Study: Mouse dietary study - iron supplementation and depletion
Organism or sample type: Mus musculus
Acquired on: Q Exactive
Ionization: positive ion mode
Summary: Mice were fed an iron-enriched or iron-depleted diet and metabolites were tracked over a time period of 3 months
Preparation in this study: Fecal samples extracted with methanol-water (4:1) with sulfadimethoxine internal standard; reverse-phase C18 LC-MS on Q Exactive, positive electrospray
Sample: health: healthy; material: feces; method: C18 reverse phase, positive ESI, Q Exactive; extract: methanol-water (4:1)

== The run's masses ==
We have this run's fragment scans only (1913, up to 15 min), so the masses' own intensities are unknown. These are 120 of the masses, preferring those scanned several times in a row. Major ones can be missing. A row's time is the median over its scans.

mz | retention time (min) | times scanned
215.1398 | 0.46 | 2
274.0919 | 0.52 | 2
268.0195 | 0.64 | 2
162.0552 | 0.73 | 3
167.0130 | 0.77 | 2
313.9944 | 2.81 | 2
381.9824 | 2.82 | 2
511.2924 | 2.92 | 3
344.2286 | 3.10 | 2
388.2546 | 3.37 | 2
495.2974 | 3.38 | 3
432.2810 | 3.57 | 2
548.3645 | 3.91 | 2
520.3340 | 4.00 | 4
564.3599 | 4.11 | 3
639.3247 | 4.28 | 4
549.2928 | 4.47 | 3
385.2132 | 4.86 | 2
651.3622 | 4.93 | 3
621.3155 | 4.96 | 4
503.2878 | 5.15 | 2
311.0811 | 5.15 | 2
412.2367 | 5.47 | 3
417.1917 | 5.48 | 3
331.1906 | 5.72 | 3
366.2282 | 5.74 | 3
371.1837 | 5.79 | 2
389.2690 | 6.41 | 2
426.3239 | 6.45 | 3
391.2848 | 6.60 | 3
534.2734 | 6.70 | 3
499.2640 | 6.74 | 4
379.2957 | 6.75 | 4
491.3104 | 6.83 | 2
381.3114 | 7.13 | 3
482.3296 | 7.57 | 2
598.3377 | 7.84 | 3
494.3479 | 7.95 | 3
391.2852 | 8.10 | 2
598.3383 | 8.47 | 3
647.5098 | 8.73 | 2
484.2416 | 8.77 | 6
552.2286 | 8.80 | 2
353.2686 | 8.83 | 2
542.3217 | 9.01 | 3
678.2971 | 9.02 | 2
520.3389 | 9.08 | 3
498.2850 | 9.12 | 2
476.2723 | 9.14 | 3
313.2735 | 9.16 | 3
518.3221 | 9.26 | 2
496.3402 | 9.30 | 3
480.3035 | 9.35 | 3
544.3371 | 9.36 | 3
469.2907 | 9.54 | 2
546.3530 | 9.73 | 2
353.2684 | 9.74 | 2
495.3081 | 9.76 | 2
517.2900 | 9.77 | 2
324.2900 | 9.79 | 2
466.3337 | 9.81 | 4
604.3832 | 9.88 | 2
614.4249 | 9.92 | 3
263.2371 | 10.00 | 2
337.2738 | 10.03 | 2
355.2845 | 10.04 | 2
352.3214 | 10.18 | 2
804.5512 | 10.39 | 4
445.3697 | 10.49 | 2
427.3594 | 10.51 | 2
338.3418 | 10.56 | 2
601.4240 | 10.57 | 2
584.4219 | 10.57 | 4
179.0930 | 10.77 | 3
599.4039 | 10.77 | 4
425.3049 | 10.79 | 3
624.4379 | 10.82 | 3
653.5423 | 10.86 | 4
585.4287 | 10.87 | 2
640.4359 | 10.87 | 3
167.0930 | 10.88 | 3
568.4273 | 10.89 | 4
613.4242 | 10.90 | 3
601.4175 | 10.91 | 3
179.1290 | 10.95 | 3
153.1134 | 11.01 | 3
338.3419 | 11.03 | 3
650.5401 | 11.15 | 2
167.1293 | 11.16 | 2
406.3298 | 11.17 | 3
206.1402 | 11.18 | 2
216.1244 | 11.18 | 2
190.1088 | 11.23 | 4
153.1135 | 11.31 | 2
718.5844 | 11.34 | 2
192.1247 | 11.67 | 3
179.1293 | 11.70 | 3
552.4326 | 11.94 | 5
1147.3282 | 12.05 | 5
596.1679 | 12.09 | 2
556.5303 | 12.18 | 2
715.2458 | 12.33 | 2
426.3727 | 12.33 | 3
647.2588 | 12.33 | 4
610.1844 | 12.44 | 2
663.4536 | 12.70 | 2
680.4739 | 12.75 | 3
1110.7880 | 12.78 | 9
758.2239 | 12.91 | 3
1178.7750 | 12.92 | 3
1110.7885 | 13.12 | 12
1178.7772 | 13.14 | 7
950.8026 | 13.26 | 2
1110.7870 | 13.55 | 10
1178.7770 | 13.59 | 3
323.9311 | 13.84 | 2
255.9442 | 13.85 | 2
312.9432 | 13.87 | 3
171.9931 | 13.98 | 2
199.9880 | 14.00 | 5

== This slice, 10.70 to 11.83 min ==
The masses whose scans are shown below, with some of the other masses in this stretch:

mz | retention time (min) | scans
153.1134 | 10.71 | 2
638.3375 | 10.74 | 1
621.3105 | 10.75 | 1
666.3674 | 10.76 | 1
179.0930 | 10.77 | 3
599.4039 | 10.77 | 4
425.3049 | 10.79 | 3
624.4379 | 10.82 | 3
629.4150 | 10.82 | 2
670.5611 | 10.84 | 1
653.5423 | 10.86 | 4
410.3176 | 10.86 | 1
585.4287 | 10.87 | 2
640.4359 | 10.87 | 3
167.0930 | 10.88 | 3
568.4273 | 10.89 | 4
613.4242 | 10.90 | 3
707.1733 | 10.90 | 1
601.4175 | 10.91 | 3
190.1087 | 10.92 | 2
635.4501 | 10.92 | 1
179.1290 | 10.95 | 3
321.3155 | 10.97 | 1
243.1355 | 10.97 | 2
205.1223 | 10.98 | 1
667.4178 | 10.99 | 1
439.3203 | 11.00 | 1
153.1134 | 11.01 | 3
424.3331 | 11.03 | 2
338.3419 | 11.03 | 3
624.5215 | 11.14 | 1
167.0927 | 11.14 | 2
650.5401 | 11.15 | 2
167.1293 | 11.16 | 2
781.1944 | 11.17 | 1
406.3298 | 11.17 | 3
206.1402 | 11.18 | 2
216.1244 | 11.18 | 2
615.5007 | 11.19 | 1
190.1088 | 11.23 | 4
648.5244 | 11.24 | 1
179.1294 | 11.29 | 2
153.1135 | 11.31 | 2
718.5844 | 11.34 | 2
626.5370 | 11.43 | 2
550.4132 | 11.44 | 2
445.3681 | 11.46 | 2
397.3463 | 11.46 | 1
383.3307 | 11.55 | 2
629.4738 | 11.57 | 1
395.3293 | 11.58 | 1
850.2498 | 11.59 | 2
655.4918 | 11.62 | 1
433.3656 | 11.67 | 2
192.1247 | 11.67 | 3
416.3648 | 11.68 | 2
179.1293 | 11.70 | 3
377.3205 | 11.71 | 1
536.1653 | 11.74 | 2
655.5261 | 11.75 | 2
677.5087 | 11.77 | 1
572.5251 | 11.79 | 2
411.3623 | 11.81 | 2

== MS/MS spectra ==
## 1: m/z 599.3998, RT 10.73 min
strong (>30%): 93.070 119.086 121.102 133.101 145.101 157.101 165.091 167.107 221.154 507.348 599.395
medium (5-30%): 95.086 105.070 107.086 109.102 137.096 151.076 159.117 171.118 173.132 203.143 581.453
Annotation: By mass alone: 171.118 C13H15+, 157.101 C12H13+, 145.101 C11H13+, 137.096 C9H13O+, 133.101 C10H13+, 121.102 C9H13+, 119.086 C9H11+, 109.102 C8H13+, 107.086 C8H11+, 105.070 C8H9+, 95.086 C7H11+, 93.070 C7H9+. No formula scored well. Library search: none.

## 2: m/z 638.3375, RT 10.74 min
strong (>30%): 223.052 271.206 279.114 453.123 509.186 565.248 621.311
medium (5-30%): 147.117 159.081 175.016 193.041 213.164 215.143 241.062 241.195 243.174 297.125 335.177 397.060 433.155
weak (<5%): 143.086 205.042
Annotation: Tentatively CC(C)(C)c1ccc(OP2OCC3(CO2)COP(=O)(Oc2ccc(C(C)(C)C)cc2C(C)(C)C)OC3)c(C(C)(C)C)c1 (C33H50O7P2, [M+NH4]+). Confidence 0.55.
Chance of each structure for C33H50O7P2 [M+NH4]+: CC(C)(C)c1ccc(OP2OCC3(CO2)COP(=O)(Oc2ccc(C(C)(C)C)cc2C(C)(C)C)OC3)c(C(C)(C)C)c1, p=0.55; not listed, p=0.45
Annotated peaks: 621.311 = C33H51O7P2+ loss of NH3; 565.248 = C29H43O7P2+ loss of C4H11N; 509.186 = C25H35O7P2+; 453.123 = C21H27O7P2+; 433.155 = C19H31O7P2+; 397.060 = C17H19O7P2+; 335.177 = C19H28O3P+; 297.125 = C15H22O4P+; 279.114 = C15H20O3P+; 271.206 = C19H27O+; 243.174 = C17H23O+; 241.195 = C18H25+; 241.062 = C11H14O4P+; 223.052 = C11H12O3P+; 215.143 = C15H19O+; 213.164 = C16H21+; 175.016 = C6H8O4P+; 159.081 = C11H11O+; 147.117 = C11H15+; 143.086 = C11H11+

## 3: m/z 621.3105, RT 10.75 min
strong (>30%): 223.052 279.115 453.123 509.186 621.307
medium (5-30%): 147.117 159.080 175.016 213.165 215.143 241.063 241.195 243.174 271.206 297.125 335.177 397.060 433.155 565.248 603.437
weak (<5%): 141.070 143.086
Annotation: Comes out with scan 2, and together they fit one molecule, C33H50O7P2, as [M+NH4]+ there and [M+H]+ here. So this ion is probably C33H51O7P2+.
Annotated peaks: 621.307 = precursor; 565.248 = C29H43O7P2+ loss of C4H8; 509.186 = C25H35O7P2+; 453.123 = C21H27O7P2+; 433.155 = C19H31O7P2+; 397.060 = C17H19O7P2+; 335.177 = C19H28O3P+; 297.125 = C15H22O4P+; 279.115 = C15H20O3P+; 271.206 = C19H27O+; 243.174 = C17H23O+; 241.063 = C11H14O4P+; 223.052 = C11H12O3P+; 215.143 = C15H19O+; 213.165 = C16H21+; 175.016 = C6H8O4P+; 159.080 = C11H11O+; 147.117 = C11H15+; 143.086 = C11H11+; 141.070 = C11H9+

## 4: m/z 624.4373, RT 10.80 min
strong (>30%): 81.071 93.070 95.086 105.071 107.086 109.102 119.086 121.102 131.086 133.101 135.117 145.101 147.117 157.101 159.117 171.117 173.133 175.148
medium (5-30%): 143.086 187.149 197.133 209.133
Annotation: By mass alone: 173.133 C13H17+, 171.117 C13H15+, 159.117 C12H15+, 157.101 C12H13+, 147.117 C11H15+, 145.101 C11H13+, 143.086 C11H11+, 135.117 C10H15+, 133.101 C10H13+, 131.086 C10H11+, 121.102 C9H13+, 119.086 C9H11+, 109.102 C8H13+, 107.086 C8H11+, 105.071 C8H9+, 95.086 C7H11+, 93.070 C7H9+, 81.071 C6H9+. Tentative formulas, best first: C37H58N3O5+, score 0.37. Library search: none.

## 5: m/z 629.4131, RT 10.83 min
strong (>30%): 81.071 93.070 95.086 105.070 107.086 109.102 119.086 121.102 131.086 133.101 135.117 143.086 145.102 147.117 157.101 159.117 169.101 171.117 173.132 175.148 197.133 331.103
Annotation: By mass alone: 173.132 C13H17+, 171.117 C13H15+, 169.101 C13H13+, 159.117 C12H15+, 157.101 C12H13+, 147.117 C11H15+, 145.102 C11H13+, 143.086 C11H11+, 135.117 C10H15+, 133.101 C10H13+, 131.086 C10H11+, 121.102 C9H13+, 119.086 C9H11+, 109.102 C8H13+, 107.086 C8H11+, 105.070 C8H9+, 95.086 C7H11+, 93.070 C7H9+, 81.071 C6H9+. No formula scored well. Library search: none.

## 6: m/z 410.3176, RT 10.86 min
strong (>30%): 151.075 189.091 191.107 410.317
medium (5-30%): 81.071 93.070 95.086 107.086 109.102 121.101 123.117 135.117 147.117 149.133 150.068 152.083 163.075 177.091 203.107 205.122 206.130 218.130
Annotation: Formula only (level 4): ion C28H42O2+; adduct uncertain.
Annotated peaks: 410.317 = precursor; 206.130 = C13H18O2+•; 205.122 = C13H17O2+; 203.107 = C13H15O2+; 191.107 = C12H15O2+; 189.091 = C12H13O2+; 177.091 = C11H13O2+; 163.075 = C10H11O2+; 151.075 = C9H11O2+; 150.068 = C9H10O2+•; 149.133 = C11H17+; 147.117 = C11H15+; 135.117 = C10H15+; 123.117 = C9H15+; 121.101 = C9H13+; 109.102 = C8H13+; 107.086 = C8H11+; 95.086 = C7H11+; 93.070 = C7H9+; 81.071 = C6H9+

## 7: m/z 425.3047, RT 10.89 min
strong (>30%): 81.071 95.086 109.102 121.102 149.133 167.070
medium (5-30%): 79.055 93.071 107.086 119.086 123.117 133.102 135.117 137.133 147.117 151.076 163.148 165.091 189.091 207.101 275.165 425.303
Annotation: C28H41O3+; most likely C28H40O3 as [M+H]+. No structure assigned. Confidence 0.90. Likely class: Prenol lipids.
Chance of each structure for C28H40O3 [M+H]+: COC1=CC(=O)C(C)=C(CC=C(C)CCC=C(C)CCC=C(C)CCC=C(C)C)C1=O, p=0.45; COC1=CC(=O)C(CC=C(C)CCC=C(C)CCC=C(C)CCC=C(C)C)=C(C)C1=O (in silico), p=0.03; not listed, p=0.52
Annotated peaks: 425.303 = precursor; 275.165 = C17H23O3+; 207.101 = C12H15O3+; 189.091 = C12H13O2+; 167.070 = C9H11O3+; 165.091 = C10H13O2+; 163.148 = C12H19+; 151.076 = C9H11O2+; 149.133 = C11H17+; 147.117 = C11H15+; 137.133 = C10H17+; 135.117 = C10H15+; 133.102 = C10H13+; 123.117 = C9H15+; 121.102 = C9H13+; 119.086 = C9H11+; 109.102 = C8H13+; 107.086 = C8H11+; 95.086 = C7H11+; 93.071 = C7H9+; 81.071 = C6H9+; 79.055 = C6H7+

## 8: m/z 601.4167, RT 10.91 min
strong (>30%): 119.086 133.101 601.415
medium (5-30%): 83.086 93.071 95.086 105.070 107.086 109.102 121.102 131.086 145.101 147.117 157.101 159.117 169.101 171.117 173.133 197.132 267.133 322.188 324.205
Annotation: By mass alone: 173.133 C13H17+, 169.101 C13H13+, 157.101 C12H13+, 147.117 C11H15+, 145.101 C11H13+, 133.101 C10H13+, 131.086 C10H11+, 121.102 C9H13+, 119.086 C9H11+, 109.102 C8H13+, 107.086 C8H11+, 105.070 C8H9+, 95.086 C7H11+, 93.071 C7H9+, 83.086 C6H11+. No formula scored well. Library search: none.

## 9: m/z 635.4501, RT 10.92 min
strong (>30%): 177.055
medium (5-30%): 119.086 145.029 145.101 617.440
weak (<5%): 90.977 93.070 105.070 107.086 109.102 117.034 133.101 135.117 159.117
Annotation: Tentatively COc1cc(C=CC(=O)OCCCCCCCCCCCCCCCCCCCCCCCC(=O)OCC(O)CO)ccc1O or a related isomer (C37H62O8, [M+H]+). Confidence 0.51.
Chance of each structure for C37H62O8 [M+H]+: COc1cc(C=CC(=O)OCCCCCCCCCCCCCCCCCCCCCCCC(=O)OCC(O)CO)ccc1O, p=0.23; COc1cc(C=CC(=O)OCC(O)COC(=O)CCCCCCCCCCCCCCCCCCCCCCCO)ccc1O (in silico), p=0.03; not listed, p=0.74
Annotated peaks: 177.055 = C10H9O3+; 145.101 = C11H13+; 145.029 = C9H5O2+; 135.117 = C10H15+; 133.101 = C10H13+; 119.086 = C9H11+; 107.086 = C8H11+; 105.070 = C8H9+

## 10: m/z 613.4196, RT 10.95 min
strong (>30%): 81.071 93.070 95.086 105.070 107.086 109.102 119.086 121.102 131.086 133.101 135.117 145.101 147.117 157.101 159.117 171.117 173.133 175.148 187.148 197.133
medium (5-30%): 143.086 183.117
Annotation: By mass alone: 173.133 C13H17+, 171.117 C13H15+, 159.117 C12H15+, 157.101 C12H13+, 147.117 C11H15+, 145.101 C11H13+, 143.086 C11H11+, 135.117 C10H15+, 133.101 C10H13+, 131.086 C10H11+, 121.102 C9H13+, 119.086 C9H11+, 109.102 C8H13+, 107.086 C8H11+, 105.070 C8H9+, 95.086 C7H11+, 93.070 C7H9+, 81.071 C6H9+. Tentative formulas, best first: C36H57N2O6+, score 0.20. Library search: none.

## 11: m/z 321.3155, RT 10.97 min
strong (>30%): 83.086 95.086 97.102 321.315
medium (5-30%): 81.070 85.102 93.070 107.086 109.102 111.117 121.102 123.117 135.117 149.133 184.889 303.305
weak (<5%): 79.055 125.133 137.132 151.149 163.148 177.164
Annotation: Ion formula C22H41O+; adduct and structure open. Confidence 1.00. Likely class: Fatty Acyls. Possibly formed in the source.
Annotated peaks: 321.315 = precursor; 303.305 = C22H39+ loss of H2O; 177.164 = C13H21+; 163.148 = C12H19+; 151.149 = C11H19+; 149.133 = C11H17+; 137.132 = C10H17+; 135.117 = C10H15+; 125.133 = C9H17+; 123.117 = C9H15+; 121.102 = C9H13+; 111.117 = C8H15+; 109.102 = C8H13+; 107.086 = C8H11+; 97.102 = C7H13+; 95.086 = C7H11+; 93.070 = C7H9+; 85.102 = C6H13+; 83.086 = C6H11+; 81.070 = C6H9+; 79.055 = C6H7+

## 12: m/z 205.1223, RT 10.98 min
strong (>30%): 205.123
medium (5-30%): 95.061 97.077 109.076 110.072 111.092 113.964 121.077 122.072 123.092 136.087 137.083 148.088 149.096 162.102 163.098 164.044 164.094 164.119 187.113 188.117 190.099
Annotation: Tentative composition C13H17O2+.

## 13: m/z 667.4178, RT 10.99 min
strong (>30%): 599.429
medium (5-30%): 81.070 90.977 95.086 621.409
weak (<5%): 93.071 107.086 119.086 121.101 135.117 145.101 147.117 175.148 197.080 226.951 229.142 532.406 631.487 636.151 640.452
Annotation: By mass alone: 95.086 C7H11+, 81.070 C6H9+. No formula scored well. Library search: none.

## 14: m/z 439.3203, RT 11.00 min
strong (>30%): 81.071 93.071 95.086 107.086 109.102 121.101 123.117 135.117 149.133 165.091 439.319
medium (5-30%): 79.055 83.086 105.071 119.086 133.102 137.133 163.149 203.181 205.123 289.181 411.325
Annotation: Ion formula C29H43O3+; adduct and structure open. Confidence 1.00.
Chance of each structure: CC(C)=CCCC(C)=CCCC(C)=CCCC(C)(O)CCC12OC1(C)C(=O)C(C)=C(C)C2=O as [M+H-H2O]+, p=0.18; CC(C)=CCCC(C)=CCCC(C)=CCCC(C)(O)CCC1=C(C)C(=O)C2(C)OC2(C)C1=O as [M+H-H2O]+, p=0.07; CC(C)=CCCC(C)=CCCC(C)=CCCC1(C)CCc2c(C=O)c(O)c(C)c(C)c2O1 as [M+H]+, p=0.07; not listed, p=0.68
Annotated peaks: 439.319 = precursor; 289.181 = C18H25O3+; 205.123 = C13H17O2+; 203.181 = C15H23+; 165.091 = C10H13O2+; 163.149 = C12H19+; 149.133 = C11H17+; 137.133 = C10H17+; 135.117 = C10H15+; 133.102 = C10H13+; 123.117 = C9H15+; 121.101 = C9H13+; 119.086 = C9H11+; 109.102 = C8H13+; 107.086 = C8H11+; 105.071 = C8H9+; 95.086 = C7H11+; 93.071 = C7H9+; 83.086 = C6H11+; 81.071 = C6H9+; 79.055 = C6H7+

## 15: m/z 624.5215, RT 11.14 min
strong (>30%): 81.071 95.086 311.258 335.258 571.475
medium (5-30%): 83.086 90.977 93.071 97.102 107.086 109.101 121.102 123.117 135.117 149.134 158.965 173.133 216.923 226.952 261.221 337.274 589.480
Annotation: Tentative composition C37H70NO6+.
Annotated peaks: 571.475 = C37H63O4+ loss of 2 H2O + NH3; 337.274 = C21H37O3+; 335.258 = C21H35O3+; 311.258 = C19H35O3+; 261.221 = C18H29O+; 173.133 = C13H17+; 149.134 = C11H17+; 135.117 = C10H15+; 123.117 = C9H15+; 121.102 = C9H13+; 109.101 = C8H13+; 107.086 = C8H11+; 97.102 = C7H13+; 95.086 = C7H11+; 93.071 = C7H9+; 83.086 = C6H11+; 81.071 = C6H9+

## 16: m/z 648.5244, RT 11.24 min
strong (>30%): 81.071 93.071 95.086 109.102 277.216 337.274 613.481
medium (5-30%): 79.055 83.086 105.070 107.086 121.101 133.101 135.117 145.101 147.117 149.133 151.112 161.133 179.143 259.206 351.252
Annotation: By mass alone: 161.133 C12H17+, 151.112 C10H15O+, 149.133 C11H17+, 147.117 C11H15+, 145.101 C11H13+, 135.117 C10H15+, 133.101 C10H13+, 121.101 C9H13+, 109.102 C8H13+, 107.086 C8H11+, 105.070 C8H9+, 95.086 C7H11+, 93.071 C7H9+, 83.086 C6H11+, 81.071 C6H9+, 79.055 C6H7+. No formula scored well. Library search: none.

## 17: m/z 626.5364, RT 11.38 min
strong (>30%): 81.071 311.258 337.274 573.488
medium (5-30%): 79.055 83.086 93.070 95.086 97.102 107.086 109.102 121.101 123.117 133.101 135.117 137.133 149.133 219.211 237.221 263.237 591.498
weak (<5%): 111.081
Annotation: Tentative composition C37H72NO6+.
Annotated peaks: 591.498 = C37H67O5+ loss of H2O + NH3; 573.488 = C37H65O4+ loss of 2 H2O + NH3; 337.274 = C21H37O3+; 311.258 = C19H35O3+; 263.237 = C18H31O+; 237.221 = C16H29O+; 219.211 = C16H27+; 149.133 = C11H17+; 137.133 = C10H17+; 135.117 = C10H15+; 133.101 = C10H13+; 123.117 = C9H15+; 121.101 = C9H13+; 111.081 = C7H11O+; 109.102 = C8H13+; 107.086 = C8H11+; 97.102 = C7H13+; 95.086 = C7H11+; 93.070 = C7H9+; 83.086 = C6H11+; 81.071 = C6H9+; 79.055 = C6H7+

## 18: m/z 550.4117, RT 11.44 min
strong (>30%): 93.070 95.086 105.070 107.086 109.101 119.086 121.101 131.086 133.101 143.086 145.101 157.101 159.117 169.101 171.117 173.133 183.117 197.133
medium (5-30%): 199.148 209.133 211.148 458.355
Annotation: Tentative formulas, best first: C32H56NO6+, score 0.53. The first would be C32H52O6 as [M+NH4]+. If C32H56NO6+: fragment formulas: 211.148 C16H19+, 209.133 C16H17+, 199.148 C15H19+, 197.133 C15H17+, 183.117 C14H15+, 173.133 C13H17+, 171.117 C13H15+, 169.101 C13H13+, 159.117 C12H15+, 157.101 C12H13+, 145.101 C11H13+, 143.086 C11H11+, 133.101 C10H13+, 131.086 C10H11+, 121.101 C9H13+, 119.086 C9H11+, 109.101 C8H13+, 107.086 C8H11+, 105.070 C8H9+, 95.086 C7H11+, 93.070 C7H9+. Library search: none.

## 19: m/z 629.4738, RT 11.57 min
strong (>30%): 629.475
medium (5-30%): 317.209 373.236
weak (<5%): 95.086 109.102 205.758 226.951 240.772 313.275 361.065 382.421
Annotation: Tentative composition C37H66NaO6+.
Annotated peaks: 629.475 = precursor; 373.236 = C21H34NaO4+; 317.209 = C18H30NaO3+; 313.275 = C19H37O3+; 109.102 = C8H13+; 95.086 = C7H11+

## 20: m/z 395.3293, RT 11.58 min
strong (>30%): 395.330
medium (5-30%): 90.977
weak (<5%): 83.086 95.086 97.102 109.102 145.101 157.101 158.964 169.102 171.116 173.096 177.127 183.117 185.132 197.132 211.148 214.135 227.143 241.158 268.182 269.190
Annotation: By mass alone: 169.102 C13H13+, 145.101 C11H13+, 109.102 C8H13+, 97.102 C7H13+, 95.086 C7H11+, 83.086 C6H11+. No formula scored well. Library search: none.

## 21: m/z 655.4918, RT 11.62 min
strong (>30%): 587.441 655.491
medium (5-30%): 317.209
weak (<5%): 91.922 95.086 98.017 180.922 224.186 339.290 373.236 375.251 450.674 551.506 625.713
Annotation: Tentative composition C39H68NaO6+. A better scan would help confirm this.

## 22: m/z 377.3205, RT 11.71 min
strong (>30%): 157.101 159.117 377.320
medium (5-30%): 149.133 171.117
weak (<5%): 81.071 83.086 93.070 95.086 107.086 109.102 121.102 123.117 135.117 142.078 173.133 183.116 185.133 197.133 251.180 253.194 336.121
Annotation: Ion formula C28H41+; adduct and structure open. Confidence 0.99.
Chance of each structure for C28H44O2 [M+H-2H2O]+: CC1=C(C=CC2=CCCC3(C)C2CCC3C(C)C=CC(C)C(C)C)CC(O)CC1O, p=0.06; CC(C)C(C)C=CC(C)C1CCC2C3=C(CCC21C)C1(C)CCC(O)CC1(O)C=C3 (in silico), p=0.05; not listed, p=0.89
Annotated peaks: 377.320 = precursor; 251.180 = C19H23+; 197.133 = C15H17+; 185.133 = C14H17+; 183.116 = C14H15+; 171.117 = C13H15+; 159.117 = C12H15+; 157.101 = C12H13+; 149.133 = C11H17+; 135.117 = C10H15+; 121.102 = C9H13+; 107.086 = C8H11+; 95.086 = C7H11+; 93.070 = C7H9+; 83.086 = C6H11+; 81.071 = C6H9+

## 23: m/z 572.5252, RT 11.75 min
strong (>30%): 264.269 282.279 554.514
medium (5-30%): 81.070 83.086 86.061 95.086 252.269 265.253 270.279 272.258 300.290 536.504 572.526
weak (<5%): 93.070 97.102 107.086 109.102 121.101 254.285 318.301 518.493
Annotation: A weak lead: Cer 34:0;O4, C34H69NO5, [M+H]+. Confidence 0.57.
Annotated peaks: 572.526 = precursor; 554.514 = C34H68NO4+ loss of H2O; 536.504 = C34H66NO3+ loss of 2 H2O; 518.493 = C34H64NO2+ loss of 3 H2O; 300.290 = C18H38NO2+; 282.279 = C18H36NO+; 272.258 = C16H34NO2+; 270.279 = C17H36NO+; 265.253 = C18H33O+; 264.269 = C18H34N+; 254.285 = C17H36N+; 252.269 = C17H34N+; 121.101 = C9H13+; 97.102 = C7H13+; 95.086 = C7H11+; 86.061 = C4H8NO+; 83.086 = C6H11+; 81.070 = C6H9+

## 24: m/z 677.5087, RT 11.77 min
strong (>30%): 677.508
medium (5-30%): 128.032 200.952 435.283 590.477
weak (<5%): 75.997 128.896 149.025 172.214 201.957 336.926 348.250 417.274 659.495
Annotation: C37H70N2NaO7+; most likely C37H70N2O7 as [M+Na]+. No structure assigned. Confidence 0.94.
Chance of each structure for C37H70N2O7 [M+Na]+: CC(C)CCCCCCCCCCCC(=O)OC(CCCCCCCCCCCC(C)C)CC(=O)NCC(=O)NC(CO)C(=O)O, p=0.50; NAGlySer 15:0/17:0, CCCCCCCCCCCCCCC(=O)OC(CCCCCCCC)CCCCCCCC(=O)NCC(=O)NC(CO)C(=O)O, p=0.11; CCCC(C)CCCCCCCCCC(CC(=O)NCC(=O)NC(CO)C(=O)O)OC(=O)CCCCCCCCCCCC(C)C, p=0.04; not listed, p=0.35
Annotated peaks: 677.508 = precursor; 590.477 = C34H65NNaO5+ loss of C3H5NO2; 435.283 = C22H40N2NaO5+; 417.274 = C22H38N2NaO4+; 128.032 = C3H7NNaO3+

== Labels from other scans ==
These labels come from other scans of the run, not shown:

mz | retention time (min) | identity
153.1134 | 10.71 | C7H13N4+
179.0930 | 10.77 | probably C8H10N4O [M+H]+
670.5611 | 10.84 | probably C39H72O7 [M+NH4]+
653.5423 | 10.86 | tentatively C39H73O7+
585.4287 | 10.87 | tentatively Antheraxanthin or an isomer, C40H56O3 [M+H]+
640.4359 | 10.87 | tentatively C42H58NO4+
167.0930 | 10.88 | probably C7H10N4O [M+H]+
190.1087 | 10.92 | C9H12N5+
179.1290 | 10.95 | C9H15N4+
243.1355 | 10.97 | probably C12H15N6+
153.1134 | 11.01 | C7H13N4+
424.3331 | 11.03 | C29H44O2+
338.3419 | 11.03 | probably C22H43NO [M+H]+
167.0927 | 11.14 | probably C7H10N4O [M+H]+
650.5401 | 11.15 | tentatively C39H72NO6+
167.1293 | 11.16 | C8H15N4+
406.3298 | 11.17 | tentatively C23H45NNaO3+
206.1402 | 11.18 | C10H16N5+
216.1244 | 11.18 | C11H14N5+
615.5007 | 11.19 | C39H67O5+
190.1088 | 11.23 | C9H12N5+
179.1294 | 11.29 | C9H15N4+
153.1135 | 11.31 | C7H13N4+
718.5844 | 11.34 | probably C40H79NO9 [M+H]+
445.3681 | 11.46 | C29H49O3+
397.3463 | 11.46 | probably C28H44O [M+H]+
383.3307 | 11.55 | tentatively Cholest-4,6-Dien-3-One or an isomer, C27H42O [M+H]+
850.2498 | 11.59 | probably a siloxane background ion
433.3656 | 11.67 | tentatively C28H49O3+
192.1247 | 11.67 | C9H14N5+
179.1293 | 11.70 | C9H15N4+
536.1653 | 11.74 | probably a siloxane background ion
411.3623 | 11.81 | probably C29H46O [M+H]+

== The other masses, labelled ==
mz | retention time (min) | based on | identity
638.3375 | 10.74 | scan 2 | tentatively CC(C)(C)c1ccc(OP2OCC3(CO2)COP(=O)(Oc2ccc(C(C)(C)C)cc2C(C)(C)C)OC3)c(C(C)(C)C)c1, C33H50O7P2 [M+NH4]+, usually a lab contaminant
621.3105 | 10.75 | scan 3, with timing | probably [M+H]+ of the molecule that gives 638.3375 (C33H50O7P2), usually a lab contaminant
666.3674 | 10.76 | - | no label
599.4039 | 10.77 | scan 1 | no label
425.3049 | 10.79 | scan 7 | probably C28H40O3 [M+H]+
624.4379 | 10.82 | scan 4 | no label
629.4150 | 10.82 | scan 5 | no label
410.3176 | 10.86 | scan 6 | C28H42O2+
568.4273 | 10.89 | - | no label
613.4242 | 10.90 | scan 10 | no label
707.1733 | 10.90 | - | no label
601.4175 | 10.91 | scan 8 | no label
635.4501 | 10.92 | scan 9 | tentatively COc1cc(C=CC(=O)OCCCCCCCCCCCCCCCCCCCCCCCC(=O)OCC(O)CO)ccc1O or an isomer, C37H62O8 [M+H]+
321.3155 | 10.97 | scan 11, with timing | probably [M+H-NH3]+ of the molecule that gives 338.3419 (C22H43NO)
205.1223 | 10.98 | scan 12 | tentatively C13H17O2+
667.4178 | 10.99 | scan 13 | no label
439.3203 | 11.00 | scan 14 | C29H43O3+
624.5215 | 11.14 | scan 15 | tentatively C37H70NO6+
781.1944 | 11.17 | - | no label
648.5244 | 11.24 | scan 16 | no label
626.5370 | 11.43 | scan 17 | tentatively C37H72NO6+
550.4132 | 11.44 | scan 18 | no label
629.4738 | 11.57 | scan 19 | tentatively C37H66NaO6+
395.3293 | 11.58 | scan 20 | no label
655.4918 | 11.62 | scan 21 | tentatively C39H68NaO6+
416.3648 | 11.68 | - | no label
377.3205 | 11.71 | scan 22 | C28H41+
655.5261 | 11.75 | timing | probably [M+H]+ of the molecule that gives 677.5087 (C37H70N2O7)
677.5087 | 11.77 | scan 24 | probably C37H70N2O7 [M+Na]+
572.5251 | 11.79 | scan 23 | tentatively Cer 34:0;O4, C34H69NO5 [M+H]+

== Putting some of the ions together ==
- At 10.74 min, 2 masses probably come from one molecule, tentatively CC(C)(C)c1ccc(OP2OCC3(CO2)COP(=O)(Oc2ccc(C(C)(C)C)cc2C(C)(C)C)OC3)c(C(C)(C)C)c1 (C33H50O7P2), usually a lab contaminant: 638.3375 [M+NH4]+ and 621.3105 [M+H]+.
- At 11.03 min, 2 masses probably come from one molecule, C22H43NO: 338.3419 [M+H]+ and 321.3155 [M+H-NH3]+.
- At 11.77 min, 2 masses probably come from one molecule, C37H70N2O7: 677.5087 [M+Na]+ and 655.5261 [M+H]+.